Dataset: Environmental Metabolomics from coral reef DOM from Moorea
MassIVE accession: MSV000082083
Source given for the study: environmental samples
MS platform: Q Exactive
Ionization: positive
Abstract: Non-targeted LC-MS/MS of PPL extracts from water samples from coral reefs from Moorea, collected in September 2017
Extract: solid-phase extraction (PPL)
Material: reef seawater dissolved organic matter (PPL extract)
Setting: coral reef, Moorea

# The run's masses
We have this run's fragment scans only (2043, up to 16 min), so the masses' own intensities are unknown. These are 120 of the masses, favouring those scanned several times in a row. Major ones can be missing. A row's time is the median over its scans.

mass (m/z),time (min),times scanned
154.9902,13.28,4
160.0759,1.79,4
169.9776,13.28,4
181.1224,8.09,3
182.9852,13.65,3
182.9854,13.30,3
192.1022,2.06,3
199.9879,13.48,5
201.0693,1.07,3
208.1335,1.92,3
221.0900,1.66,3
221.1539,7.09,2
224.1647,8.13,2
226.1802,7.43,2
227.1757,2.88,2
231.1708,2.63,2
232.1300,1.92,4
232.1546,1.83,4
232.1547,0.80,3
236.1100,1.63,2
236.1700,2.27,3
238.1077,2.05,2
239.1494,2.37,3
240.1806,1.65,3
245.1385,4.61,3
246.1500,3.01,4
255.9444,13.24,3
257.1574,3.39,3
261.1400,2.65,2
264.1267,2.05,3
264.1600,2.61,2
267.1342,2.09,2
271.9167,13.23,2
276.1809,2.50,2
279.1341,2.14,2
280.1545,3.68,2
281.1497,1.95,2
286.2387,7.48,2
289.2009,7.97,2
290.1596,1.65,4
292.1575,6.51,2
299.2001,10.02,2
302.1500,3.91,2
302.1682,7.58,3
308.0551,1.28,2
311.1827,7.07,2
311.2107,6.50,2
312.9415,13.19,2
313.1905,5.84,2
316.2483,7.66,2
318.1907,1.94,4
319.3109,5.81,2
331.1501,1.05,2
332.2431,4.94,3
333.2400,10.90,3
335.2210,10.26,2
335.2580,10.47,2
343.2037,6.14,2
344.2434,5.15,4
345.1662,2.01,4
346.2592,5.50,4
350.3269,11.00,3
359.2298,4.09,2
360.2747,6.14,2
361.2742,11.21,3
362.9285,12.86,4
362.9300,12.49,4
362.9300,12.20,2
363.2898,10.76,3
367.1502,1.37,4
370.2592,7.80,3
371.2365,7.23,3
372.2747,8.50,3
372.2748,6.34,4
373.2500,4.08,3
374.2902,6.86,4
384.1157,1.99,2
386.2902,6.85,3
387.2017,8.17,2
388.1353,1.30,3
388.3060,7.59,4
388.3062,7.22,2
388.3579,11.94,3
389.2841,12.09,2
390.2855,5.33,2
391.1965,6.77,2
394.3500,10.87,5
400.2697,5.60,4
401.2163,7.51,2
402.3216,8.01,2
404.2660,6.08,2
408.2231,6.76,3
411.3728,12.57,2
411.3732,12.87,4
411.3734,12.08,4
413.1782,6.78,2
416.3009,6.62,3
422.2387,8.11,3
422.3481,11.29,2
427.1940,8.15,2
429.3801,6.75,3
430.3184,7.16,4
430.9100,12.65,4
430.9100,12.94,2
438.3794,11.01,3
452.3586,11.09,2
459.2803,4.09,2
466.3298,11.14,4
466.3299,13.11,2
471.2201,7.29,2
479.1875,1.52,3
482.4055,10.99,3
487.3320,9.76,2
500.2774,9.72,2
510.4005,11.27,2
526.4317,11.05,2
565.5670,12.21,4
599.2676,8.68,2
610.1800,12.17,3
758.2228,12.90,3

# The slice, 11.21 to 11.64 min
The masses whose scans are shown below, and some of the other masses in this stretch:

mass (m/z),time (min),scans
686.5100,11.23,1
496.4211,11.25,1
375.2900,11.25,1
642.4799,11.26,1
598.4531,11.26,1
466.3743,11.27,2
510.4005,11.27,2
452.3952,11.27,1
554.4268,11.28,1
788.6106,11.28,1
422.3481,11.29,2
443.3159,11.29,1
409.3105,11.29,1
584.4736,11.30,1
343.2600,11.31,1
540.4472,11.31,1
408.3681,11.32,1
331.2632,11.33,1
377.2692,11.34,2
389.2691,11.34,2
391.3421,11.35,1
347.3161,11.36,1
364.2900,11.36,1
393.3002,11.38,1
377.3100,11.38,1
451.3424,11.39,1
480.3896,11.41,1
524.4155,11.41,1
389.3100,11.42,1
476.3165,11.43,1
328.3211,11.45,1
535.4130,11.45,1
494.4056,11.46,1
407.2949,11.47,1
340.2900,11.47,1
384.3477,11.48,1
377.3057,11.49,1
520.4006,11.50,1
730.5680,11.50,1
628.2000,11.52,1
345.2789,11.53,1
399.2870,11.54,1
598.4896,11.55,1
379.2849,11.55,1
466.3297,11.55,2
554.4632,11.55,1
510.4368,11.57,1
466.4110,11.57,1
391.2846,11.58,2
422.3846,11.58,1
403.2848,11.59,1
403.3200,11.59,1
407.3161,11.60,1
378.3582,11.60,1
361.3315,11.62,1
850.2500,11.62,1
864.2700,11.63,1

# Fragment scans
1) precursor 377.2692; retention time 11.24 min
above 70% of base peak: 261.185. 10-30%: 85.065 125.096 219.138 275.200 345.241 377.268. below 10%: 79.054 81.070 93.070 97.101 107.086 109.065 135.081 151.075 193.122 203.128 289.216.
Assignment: Best ion formula, uncertain: C23H37O4+.
Peak assignments: 85.065 C5H9O+ | 97.101 C7H13+ | 107.086 C8H11+ | 109.065 C7H9O+ | 125.096 C8H13O+ | 135.081 C9H11O+ | 151.075 C9H11O2+ | 193.122 C12H17O2+ (C11H20O2 lost) | 203.128 C10H19O4+ (C13H18 lost) | 219.138 C14H19O2+ (C9H18O2 lost) | 261.185 C17H25O2+ (C6H12O2 lost) | 275.200 C18H27O2+ (C5H10O2 lost) | 289.216 C19H29O2+ (C4H8O2 lost) | 377.268 precursor

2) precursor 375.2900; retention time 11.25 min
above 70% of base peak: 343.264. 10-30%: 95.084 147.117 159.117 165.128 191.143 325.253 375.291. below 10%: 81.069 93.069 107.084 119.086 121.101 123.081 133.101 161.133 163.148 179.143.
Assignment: Ion formula C24H39O3+; adduct and structure open.
Peak assignments: 81.069 C6H9+ | 119.086 C9H11+ | 121.101 C9H13+ | 123.081 C8H11O+ | 133.101 C10H13+ | 147.117 C11H15+ | 159.117 C12H15+ | 161.133 C12H17+ | 163.148 C12H19+ | 165.128 C11H17O+ | 179.143 C12H19O+ (C12H20O2 lost) | 191.143 C13H19O+ (C11H20O2 lost) | 325.253 C23H33O+ | 343.264 C23H35O2+ (CH4O lost) | 375.291 precursor

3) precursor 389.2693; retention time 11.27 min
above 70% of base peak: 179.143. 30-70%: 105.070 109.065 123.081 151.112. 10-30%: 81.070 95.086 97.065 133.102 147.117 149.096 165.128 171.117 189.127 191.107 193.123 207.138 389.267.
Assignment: Best ion formula, uncertain: C24H37O4+.
Peak assignments: 81.070 C6H9+ | 95.086 C7H11+ | 97.065 C6H9O+ | 105.070 C8H9+ | 109.065 C7H9O+ | 123.081 C8H11O+ | 133.102 C10H13+ | 147.117 C11H15+ | 149.096 C10H13O+ | 151.112 C10H15O+ | 165.128 C11H17O+ | 171.117 C13H15+ | 179.143 C12H19O+ | 189.127 C13H17O+ | 191.107 C12H15O2+ (C12H22O2 lost) | 193.123 C12H17O2+ (C12H20O2 lost) | 207.138 C13H19O2+ (C11H18O2 lost) | 389.267 precursor

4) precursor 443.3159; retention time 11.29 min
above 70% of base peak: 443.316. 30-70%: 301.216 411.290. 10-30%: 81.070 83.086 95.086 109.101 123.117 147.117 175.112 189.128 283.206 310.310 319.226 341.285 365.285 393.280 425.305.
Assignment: Ion formula C28H43O4+; adduct and structure open.
Peak assignments: 81.070 C6H9+ | 83.086 C6H11+ | 95.086 C7H11+ | 109.101 C8H13+ | 123.117 C9H15+ | 147.117 C11H15+ | 175.112 C12H15O+ | 189.128 C13H17O+ | 283.206 C20H27O+ (C8H16O3 lost) | 301.216 C20H29O2+ (C8H14O2 lost) | 319.226 C20H31O3+ (C8H12O lost) | 341.285 C24H37O+ (C4H6O3 lost) | 365.285 C26H37O+ (C2H6O3 lost) | 393.280 C27H37O2+ | 411.290 C27H39O3+ (CH4O lost) | 425.305 C28H41O3+ (H2O lost) | 443.316 precursor

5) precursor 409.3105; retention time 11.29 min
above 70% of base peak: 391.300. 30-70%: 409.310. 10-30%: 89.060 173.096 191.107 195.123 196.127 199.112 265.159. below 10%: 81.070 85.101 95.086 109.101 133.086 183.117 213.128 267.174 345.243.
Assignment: Level 4: C28H41O2+.
Peak assignments: 81.070 C6H9+ | 85.101 C6H13+ | 95.086 C7H11+ | 109.101 C8H13+ | 173.096 C12H13O+ | 183.117 C14H15+ | 191.107 C12H15O2+ | 199.112 C14H15O+ | 213.128 C15H17O+ (C13H24O lost) | 265.159 C19H21O+ (C9H20O lost) | 267.174 C19H23O+ (C9H18O lost) | 391.300 C28H39O+ (H2O lost) | 409.310 precursor

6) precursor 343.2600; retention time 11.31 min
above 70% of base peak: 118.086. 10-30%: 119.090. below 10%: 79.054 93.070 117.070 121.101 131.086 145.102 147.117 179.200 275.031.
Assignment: Formula candidates: C18H35N2O4+, score 0.53. If right, neutral C18H34N2O4, [M+H]+. Under C18H35N2O4+: assigned ions: 147.117 C11H15+, 145.102 C11H13+, 131.086 C10H11+, 121.101 C9H13+, 118.086 C5H12NO2+, 117.070 C9H9+.

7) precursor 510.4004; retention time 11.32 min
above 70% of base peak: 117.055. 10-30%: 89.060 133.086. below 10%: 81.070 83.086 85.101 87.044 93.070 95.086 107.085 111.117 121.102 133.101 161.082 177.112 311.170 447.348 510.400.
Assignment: C26H56NO8+; most likely C26H52O8 as [M+NH4]+. No structure assigned.
Peak assignments: 81.070 C6H9+ | 85.101 C6H13+ | 87.044 C4H7O2+ | 89.060 C4H9O2+ | 95.086 C7H11+ | 117.055 C5H9O3+ | 121.102 C9H13+ | 133.086 C6H13O3+ | 161.082 C7H13O4+ | 177.112 C8H17O4+ | 311.170 C13H27O8+ (C13H29N lost) | 510.400 precursor
Chance of each structure for C26H52O8 [M+NH4]+: CCCCCCCCCCCCCOCCOCCOCCOCCOCCOCC(=O)OC, p=0.52 | not listed, p=0.48

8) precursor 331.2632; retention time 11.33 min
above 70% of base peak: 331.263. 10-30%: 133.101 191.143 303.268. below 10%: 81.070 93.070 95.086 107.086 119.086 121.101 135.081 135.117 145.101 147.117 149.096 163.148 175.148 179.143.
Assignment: Ion formula C22H35O2+; adduct and structure open.
Peak assignments: 81.070 C6H9+ | 93.070 C7H9+ | 95.086 C7H11+ | 107.086 C8H11+ | 119.086 C9H11+ | 121.101 C9H13+ | 133.101 C10H13+ (C12H22O2 lost) | 135.081 C9H11O+ (C13H24O lost) | 135.117 C10H15+ (C12H20O2 lost) | 145.101 C11H13+ (C11H22O2 lost) | 147.117 C11H15+ (C11H20O2 lost) | 149.096 C10H13O+ (C12H22O lost) | 163.148 C12H19+ (C10H16O2 lost) | 175.148 C13H19+ (C9H16O2 lost) | 179.143 C12H19O+ (C10H16O lost) | 191.143 C13H19O+ (C9H16O lost) | 303.268 C21H35O+ (CO lost) | 331.263 precursor

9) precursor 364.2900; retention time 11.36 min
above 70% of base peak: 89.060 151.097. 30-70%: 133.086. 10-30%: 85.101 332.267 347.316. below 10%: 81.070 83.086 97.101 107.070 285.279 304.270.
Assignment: Low-mass fragments fit 133.086 C6H13O3+, 107.070 C4H11O3+, 89.060 C4H9O2+, 85.101 C6H13+.

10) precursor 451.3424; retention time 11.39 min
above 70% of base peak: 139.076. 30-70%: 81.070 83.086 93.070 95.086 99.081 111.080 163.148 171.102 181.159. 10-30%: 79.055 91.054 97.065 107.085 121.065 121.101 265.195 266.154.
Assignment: Best ion formula, uncertain: C27H47O5+.
Peak assignments: 79.055 C6H7+ | 81.070 C6H9+ | 83.086 C6H11+ | 91.054 C7H7+ | 93.070 C7H9+ | 95.086 C7H11+ | 97.065 C6H9O+ | 99.081 C6H11O+ | 107.085 C8H11+ | 111.080 C7H11O+ | 121.065 C8H9O+ | 121.101 C9H13+ | 139.076 C8H11O2+ | 163.148 C12H19+ | 171.102 C9H15O3+ | 181.159 C12H21O+

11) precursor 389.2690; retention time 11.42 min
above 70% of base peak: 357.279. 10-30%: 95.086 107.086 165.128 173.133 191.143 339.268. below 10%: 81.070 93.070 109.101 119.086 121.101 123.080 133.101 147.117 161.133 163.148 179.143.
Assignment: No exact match. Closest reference: ChenoDeoxyCholic acid, CC(CCC(=O)O)C1CCC2C3C(O)CC4CC(O)CCC4(C)C3CCC12C ([M+H-H2O]+ 375.2894), shifted by +13.9793 (+O -H2). Ion formula C24H37O4+. The link is tentative.
Peak assignments: 81.070 C6H9+ | 93.070 C7H9+ | 95.086 C7H11+ | 107.086 C8H11+ | 109.101 C8H13+ | 119.086 C9H11+ | 121.101 C9H13+ | 123.080 C8H11O+ | 133.101 C10H13+ | 147.117 C11H15+ | 161.133 C12H17+ | 163.148 C12H19+ | 173.133 C13H17+

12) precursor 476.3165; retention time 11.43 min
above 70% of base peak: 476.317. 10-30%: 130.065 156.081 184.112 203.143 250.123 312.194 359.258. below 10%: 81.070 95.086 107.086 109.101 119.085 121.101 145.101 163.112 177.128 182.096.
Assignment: Formula candidates: C31H42NO3+, score 0.78. If right, neutral C31H41NO3, [M+H]+. Under C31H42NO3+: assigned product ions: 359.258 C23H35O3+, 250.123 C17H16NO+, 203.143 C14H19O+, 184.112 C13H14N+, 182.096 C13H12N+, 177.128 C12H17O+, 163.112 C11H15O+, 156.081 C11H10N+, 145.101 C11H13+, 130.065 C9H8N+, 121.101 C9H13+, 119.085 C9H11+, 109.101 C8H13+, 107.086 C8H11+, 95.086 C7H11+, 81.070 C6H9+.

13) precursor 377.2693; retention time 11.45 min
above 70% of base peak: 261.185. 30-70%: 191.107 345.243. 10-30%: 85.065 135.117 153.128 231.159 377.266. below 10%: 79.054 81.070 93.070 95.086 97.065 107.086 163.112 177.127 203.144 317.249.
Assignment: Ion formula C23H37O4+; adduct and structure open.
Peak assignments: 79.054 C6H7+ | 81.070 C6H9+ | 85.065 C5H9O+ | 93.070 C7H9+ | 95.086 C7H11+ | 97.065 C6H9O+ | 107.086 C8H11+ | 135.117 C10H15+ | 153.128 C10H17O+ | 163.112 C11H15O+ | 177.127 C12H17O+ | 191.107 C12H15O2+ (C11H22O2 lost) | 203.144 C14H19O+ (C9H18O3 lost) | 231.159 C12H23O4+ (C11H14 lost) | 261.185 C17H25O2+ (C6H12O2 lost) | 317.249 C21H33O2+ (C2H4O2 lost) | 345.243 C22H33O3+ (CH4O lost) | 377.266 precursor

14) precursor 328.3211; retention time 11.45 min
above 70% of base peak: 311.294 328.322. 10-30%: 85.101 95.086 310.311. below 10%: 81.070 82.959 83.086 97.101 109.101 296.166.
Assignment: [M+H]+ of C20H41NO2; probably NAE 18:0, CCCCCCCCCCCCCCCCCC(=O)NCCO or a near isomer. Likely class: Organonitrogen compounds.
Peak assignments: 81.070 C6H9+ | 83.086 C6H11+ | 85.101 C6H13+ | 95.086 C7H11+ | 97.101 C7H13+ | 109.101 C8H13+ | 310.311 C20H40NO+ (H2O lost) | 311.294 C20H39O2+ (NH3 lost) | 328.322 precursor

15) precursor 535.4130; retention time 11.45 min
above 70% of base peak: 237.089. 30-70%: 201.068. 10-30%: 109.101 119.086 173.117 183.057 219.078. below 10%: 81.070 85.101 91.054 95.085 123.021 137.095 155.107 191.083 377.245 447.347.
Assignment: Formula candidates: C29H60O6P+, score 0.76. If right, neutral C29H59O6P, [M+H]+. Under C29H60O6P+: fragments: 377.245 C19H38O5P+, 237.089 C9H18O5P+, 219.078 C9H16O4P+, 201.068 C9H14O3P+, 191.083 C8H16O3P+, 173.117 C9H17O3+, 155.107 C9H15O2+, 119.086 C9H11+, 109.101 C8H13+, 85.101 C6H13+.

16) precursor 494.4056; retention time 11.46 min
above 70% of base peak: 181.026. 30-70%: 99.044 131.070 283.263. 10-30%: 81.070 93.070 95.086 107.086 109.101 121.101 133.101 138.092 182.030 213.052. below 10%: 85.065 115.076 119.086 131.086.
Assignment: Ion formula C26H56NO7+; adduct and structure open.
Peak assignments: 81.070 C6H9+ | 85.065 C5H9O+ | 93.070 C7H9+ | 95.086 C7H11+ | 99.044 C5H7O2+ | 107.086 C8H11+ | 109.101 C8H13+ | 115.076 C6H11O2+ | 119.086 C9H11+ | 121.101 C9H13+ | 131.070 C6H11O3+ | 131.086 C10H11+ | 133.101 C10H13+

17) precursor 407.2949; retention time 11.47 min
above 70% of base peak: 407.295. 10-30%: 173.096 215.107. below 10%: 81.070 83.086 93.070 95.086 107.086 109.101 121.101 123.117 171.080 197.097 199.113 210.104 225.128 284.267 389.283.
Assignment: Best ion formula, uncertain: C28H39O2+.
Peak assignments: 81.070 C6H9+ | 83.086 C6H11+ | 93.070 C7H9+ | 95.086 C7H11+ | 107.086 C8H11+ | 109.101 C8H13+ | 121.101 C9H13+ | 123.117 C9H15+ | 171.080 C12H11O+ | 173.096 C12H13O+ | 197.097 C14H13O+ | 199.113 C14H15O+ | 215.107 C14H15O2+ (C14H24 lost) | 225.128 C16H17O+ (C12H22O lost) | 389.283 C28H37O+ (H2O lost) | 407.295 precursor

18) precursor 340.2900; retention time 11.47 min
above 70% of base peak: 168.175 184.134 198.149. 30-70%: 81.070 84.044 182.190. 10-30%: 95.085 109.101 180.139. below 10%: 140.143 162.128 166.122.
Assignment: Low-mass fragments fit 140.143 C9H18N+, 109.101 C8H13+, 95.085 C7H11+, 84.044 C4H6NO+, 81.070 C6H9+.

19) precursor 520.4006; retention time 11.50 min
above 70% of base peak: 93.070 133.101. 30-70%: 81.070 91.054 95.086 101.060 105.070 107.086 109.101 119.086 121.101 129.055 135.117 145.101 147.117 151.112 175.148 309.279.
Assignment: Ion formula C31H54NO5+; adduct and structure open.
Peak assignments: 81.070 C6H9+ | 91.054 C7H7+ | 93.070 C7H9+ | 95.086 C7H11+ | 101.060 C5H9O2+ | 105.070 C8H9+ | 107.086 C8H11+ | 109.101 C8H13+ | 119.086 C9H11+ | 121.101 C9H13+ | 129.055 C6H9O3+ | 133.101 C10H13+ | 135.117 C10H15+ | 145.101 C11H13+ | 147.117 C11H15+ | 151.112 C10H15O+ | 175.148 C13H19+ | 309.279 C20H37O2+

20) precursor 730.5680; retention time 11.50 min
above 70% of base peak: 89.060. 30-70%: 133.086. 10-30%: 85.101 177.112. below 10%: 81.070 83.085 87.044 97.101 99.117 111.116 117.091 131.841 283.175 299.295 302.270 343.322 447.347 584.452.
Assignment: Tentatively CCCCCCCCCCCCCCCOCCOCCOCCOCCOCCOCCOCCOCCOCCOCCOCCO or a related isomer (C37H76O12, [M+NH4]+). Likely class: Organooxygen compounds.
Peak assignments: 85.101 C6H13+ | 87.044 C4H7O2+ | 89.060 C4H9O2+ | 97.101 C7H13+ | 117.091 C6H13O2+ | 133.086 C6H13O3+ | 177.112 C8H17O4+
Chance of each structure for C37H76O12 [M+NH4]+: CCCCCCCCCCCCCCCOCCOCCOCCOCCOCCOCCOCCOCCOCCOCCOCCO, p=0.41 | not listed, p=0.59

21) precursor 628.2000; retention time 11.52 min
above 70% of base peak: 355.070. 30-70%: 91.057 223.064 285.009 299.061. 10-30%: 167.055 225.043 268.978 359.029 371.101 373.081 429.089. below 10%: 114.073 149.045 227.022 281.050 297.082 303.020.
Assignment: Reads as siloxane background ion.

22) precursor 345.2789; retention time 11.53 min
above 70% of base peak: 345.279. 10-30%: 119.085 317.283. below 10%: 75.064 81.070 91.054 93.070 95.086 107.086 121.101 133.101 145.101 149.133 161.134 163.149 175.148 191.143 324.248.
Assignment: Best ion formula, uncertain: C23H37O2+.
Peak assignments: 81.070 C6H9+ | 91.054 C7H7+ | 93.070 C7H9+ | 95.086 C7H11+ | 107.086 C8H11+ | 119.085 C9H11+ | 121.101 C9H13+ | 133.101 C10H13+ | 145.101 C11H13+ | 149.133 C11H17+ (C12H20O2 lost) | 163.149 C12H19+ (C11H18O2 lost) | 175.148 C13H19+ (C10H18O2 lost) | 191.143 C13H19O+ (C10H18O lost) | 317.283 C22H37O+ (CO lost) | 345.279 precursor

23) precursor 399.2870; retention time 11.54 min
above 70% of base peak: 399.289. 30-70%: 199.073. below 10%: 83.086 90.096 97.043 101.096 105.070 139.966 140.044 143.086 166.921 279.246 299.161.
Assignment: Ion formula C24H40NaO3+; adduct and structure open. This ion alone may not settle the call.
Peak assignments: 83.086 C6H11+ | 101.096 C6H13O+ | 105.070 C8H9+ | 143.086 C11H11+ | 199.073 C11H12NaO2+ | 299.161 C17H24NaO3+ (C7H16 lost) | 399.289 precursor

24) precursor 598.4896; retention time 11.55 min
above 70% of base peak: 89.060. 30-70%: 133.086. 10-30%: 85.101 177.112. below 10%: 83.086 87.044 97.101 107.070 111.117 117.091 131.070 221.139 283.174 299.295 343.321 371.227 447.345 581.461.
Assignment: Tentatively CCCCCCCCCCCCCCCOCCOCCOCCOCCOCCOCCOCCOCCO or a related isomer (C31H64O9, [M+NH4]+). Likely class: Organooxygen compounds.
Peak assignments: 83.086 C6H11+ | 85.101 C6H13+ | 87.044 C4H7O2+ | 97.101 C7H13+ | 111.117 C8H15+ | 117.091 C6H13O2+ | 299.295 C19H39O2+ | 371.227 C16H35O9+ | 581.461 C31H65O9+ (NH3 lost)

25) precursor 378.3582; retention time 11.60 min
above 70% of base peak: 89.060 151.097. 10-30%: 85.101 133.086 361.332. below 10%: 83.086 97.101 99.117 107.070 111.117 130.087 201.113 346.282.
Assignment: Tentatively 2-[2-(2-pentadecoxyethoxy)ethoxy]ethanol, CCCCCCCCCCCCCCCOCCOCCOCCO or a related isomer (C21H44O4, [M+NH4]+). Likely class: Organooxygen compounds.
Peak assignments: 85.101 C6H13+ | 107.070 C4H11O3+ | 151.097 C6H15O4+ | 361.332 C21H45O4+ (NH3 lost)

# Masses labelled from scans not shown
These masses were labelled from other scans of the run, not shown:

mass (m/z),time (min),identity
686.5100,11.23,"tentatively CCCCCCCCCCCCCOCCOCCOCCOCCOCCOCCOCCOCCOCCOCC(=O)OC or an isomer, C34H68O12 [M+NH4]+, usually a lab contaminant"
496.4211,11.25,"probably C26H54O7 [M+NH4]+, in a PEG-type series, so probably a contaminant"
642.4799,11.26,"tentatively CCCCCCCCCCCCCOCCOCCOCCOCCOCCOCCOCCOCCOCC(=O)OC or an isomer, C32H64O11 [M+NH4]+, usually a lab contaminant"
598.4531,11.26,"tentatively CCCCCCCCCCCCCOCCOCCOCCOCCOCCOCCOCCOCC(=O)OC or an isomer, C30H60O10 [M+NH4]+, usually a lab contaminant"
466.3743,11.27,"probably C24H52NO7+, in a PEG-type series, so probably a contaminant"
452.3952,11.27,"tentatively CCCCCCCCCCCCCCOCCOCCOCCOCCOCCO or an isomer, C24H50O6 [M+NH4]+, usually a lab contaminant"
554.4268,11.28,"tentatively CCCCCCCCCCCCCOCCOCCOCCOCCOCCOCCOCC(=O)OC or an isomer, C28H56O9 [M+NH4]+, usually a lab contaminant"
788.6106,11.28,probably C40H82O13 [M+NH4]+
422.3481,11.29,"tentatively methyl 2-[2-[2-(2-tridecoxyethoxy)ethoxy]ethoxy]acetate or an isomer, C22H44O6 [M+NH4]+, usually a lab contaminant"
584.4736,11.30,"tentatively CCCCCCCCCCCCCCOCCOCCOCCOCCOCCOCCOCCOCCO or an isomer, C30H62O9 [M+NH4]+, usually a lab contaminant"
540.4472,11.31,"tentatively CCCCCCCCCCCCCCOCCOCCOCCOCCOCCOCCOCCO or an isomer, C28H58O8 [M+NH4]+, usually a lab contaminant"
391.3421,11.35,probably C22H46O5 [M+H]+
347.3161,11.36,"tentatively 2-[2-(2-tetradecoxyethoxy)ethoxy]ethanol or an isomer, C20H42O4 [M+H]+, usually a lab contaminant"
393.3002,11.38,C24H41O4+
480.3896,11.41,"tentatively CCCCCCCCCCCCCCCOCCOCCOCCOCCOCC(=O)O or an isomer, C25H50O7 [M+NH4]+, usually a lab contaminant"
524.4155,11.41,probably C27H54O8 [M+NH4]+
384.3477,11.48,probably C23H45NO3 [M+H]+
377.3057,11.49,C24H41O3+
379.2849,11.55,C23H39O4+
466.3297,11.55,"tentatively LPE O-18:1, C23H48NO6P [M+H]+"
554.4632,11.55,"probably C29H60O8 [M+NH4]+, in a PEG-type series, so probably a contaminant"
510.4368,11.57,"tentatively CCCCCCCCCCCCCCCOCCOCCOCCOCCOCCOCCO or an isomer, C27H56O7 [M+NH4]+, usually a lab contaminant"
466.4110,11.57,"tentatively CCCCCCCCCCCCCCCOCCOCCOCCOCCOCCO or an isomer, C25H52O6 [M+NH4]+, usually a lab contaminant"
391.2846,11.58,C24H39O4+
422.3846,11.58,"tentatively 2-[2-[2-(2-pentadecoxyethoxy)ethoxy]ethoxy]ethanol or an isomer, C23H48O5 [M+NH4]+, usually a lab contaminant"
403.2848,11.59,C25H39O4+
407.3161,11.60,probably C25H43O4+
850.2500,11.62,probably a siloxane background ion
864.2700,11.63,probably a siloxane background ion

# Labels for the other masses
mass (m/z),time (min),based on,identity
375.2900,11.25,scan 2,C24H39O3+
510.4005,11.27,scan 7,"probably C26H52O8 [M+NH4]+, in a PEG-type series, so probably a contaminant"
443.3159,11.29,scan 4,C28H43O4+
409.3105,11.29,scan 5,C28H41O2+
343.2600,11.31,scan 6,unlabelled
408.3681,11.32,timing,probably [M+NH4]+ of the molecule that gives 391.3421 (C22H46O5)
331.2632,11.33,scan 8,C22H35O2+
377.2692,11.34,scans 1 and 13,tentatively C23H37O4+
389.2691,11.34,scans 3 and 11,tentatively C24H37O4+
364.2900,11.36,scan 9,unlabelled
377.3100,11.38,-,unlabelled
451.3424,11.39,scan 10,tentatively C27H47O5+
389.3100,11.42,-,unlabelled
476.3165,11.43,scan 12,unlabelled
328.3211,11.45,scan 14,"likely NAE 18:0 or an isomer, C20H41NO2 [M+H]+"
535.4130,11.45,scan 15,unlabelled
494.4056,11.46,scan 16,C26H56NO7+
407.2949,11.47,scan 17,tentatively C28H39O2+
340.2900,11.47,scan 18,unlabelled
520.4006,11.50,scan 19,C31H54NO5+
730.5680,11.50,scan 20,"tentatively CCCCCCCCCCCCCCCOCCOCCOCCOCCOCCOCCOCCOCCOCCOCCOCCO or an isomer, C37H76O12 [M+NH4]+, usually a lab contaminant"
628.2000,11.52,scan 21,probably a siloxane background ion
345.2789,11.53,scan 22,tentatively C23H37O2+
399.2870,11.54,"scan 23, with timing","probably C24H40NaO3+, though it may just be [M+K]+ of the molecule that gives 378.3582 (tentatively 2-[2-(2-pentadecoxyethoxy)ethoxy]ethanol or an isomer), usually a lab contaminant"
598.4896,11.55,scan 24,"tentatively CCCCCCCCCCCCCCCOCCOCCOCCOCCOCCOCCOCCOCCO or an isomer, C31H64O9 [M+NH4]+, usually a lab contaminant"
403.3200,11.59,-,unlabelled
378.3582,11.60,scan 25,"tentatively 2-[2-(2-pentadecoxyethoxy)ethoxy]ethanol or an isomer, C21H44O4 [M+NH4]+, usually a lab contaminant"
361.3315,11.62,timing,"probably [M+H]+ of the molecule that gives 378.3582 (tentatively 2-[2-(2-pentadecoxyethoxy)ethoxy]ethanol or an isomer), usually a lab contaminant"

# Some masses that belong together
- At 11.35 min, 2 masses probably come from one molecule, C22H46O5: 391.3421 [M+H]+ and 408.3681 [M+NH4]+.
- At 11.60 min, 2 masses probably come from one molecule, tentatively 2-[2-(2-pentadecoxyethoxy)ethoxy]ethanol or an isomer (C21H44O4), usually a lab contaminant: 378.3582 [M+NH4]+ and 361.3315 [M+H]+.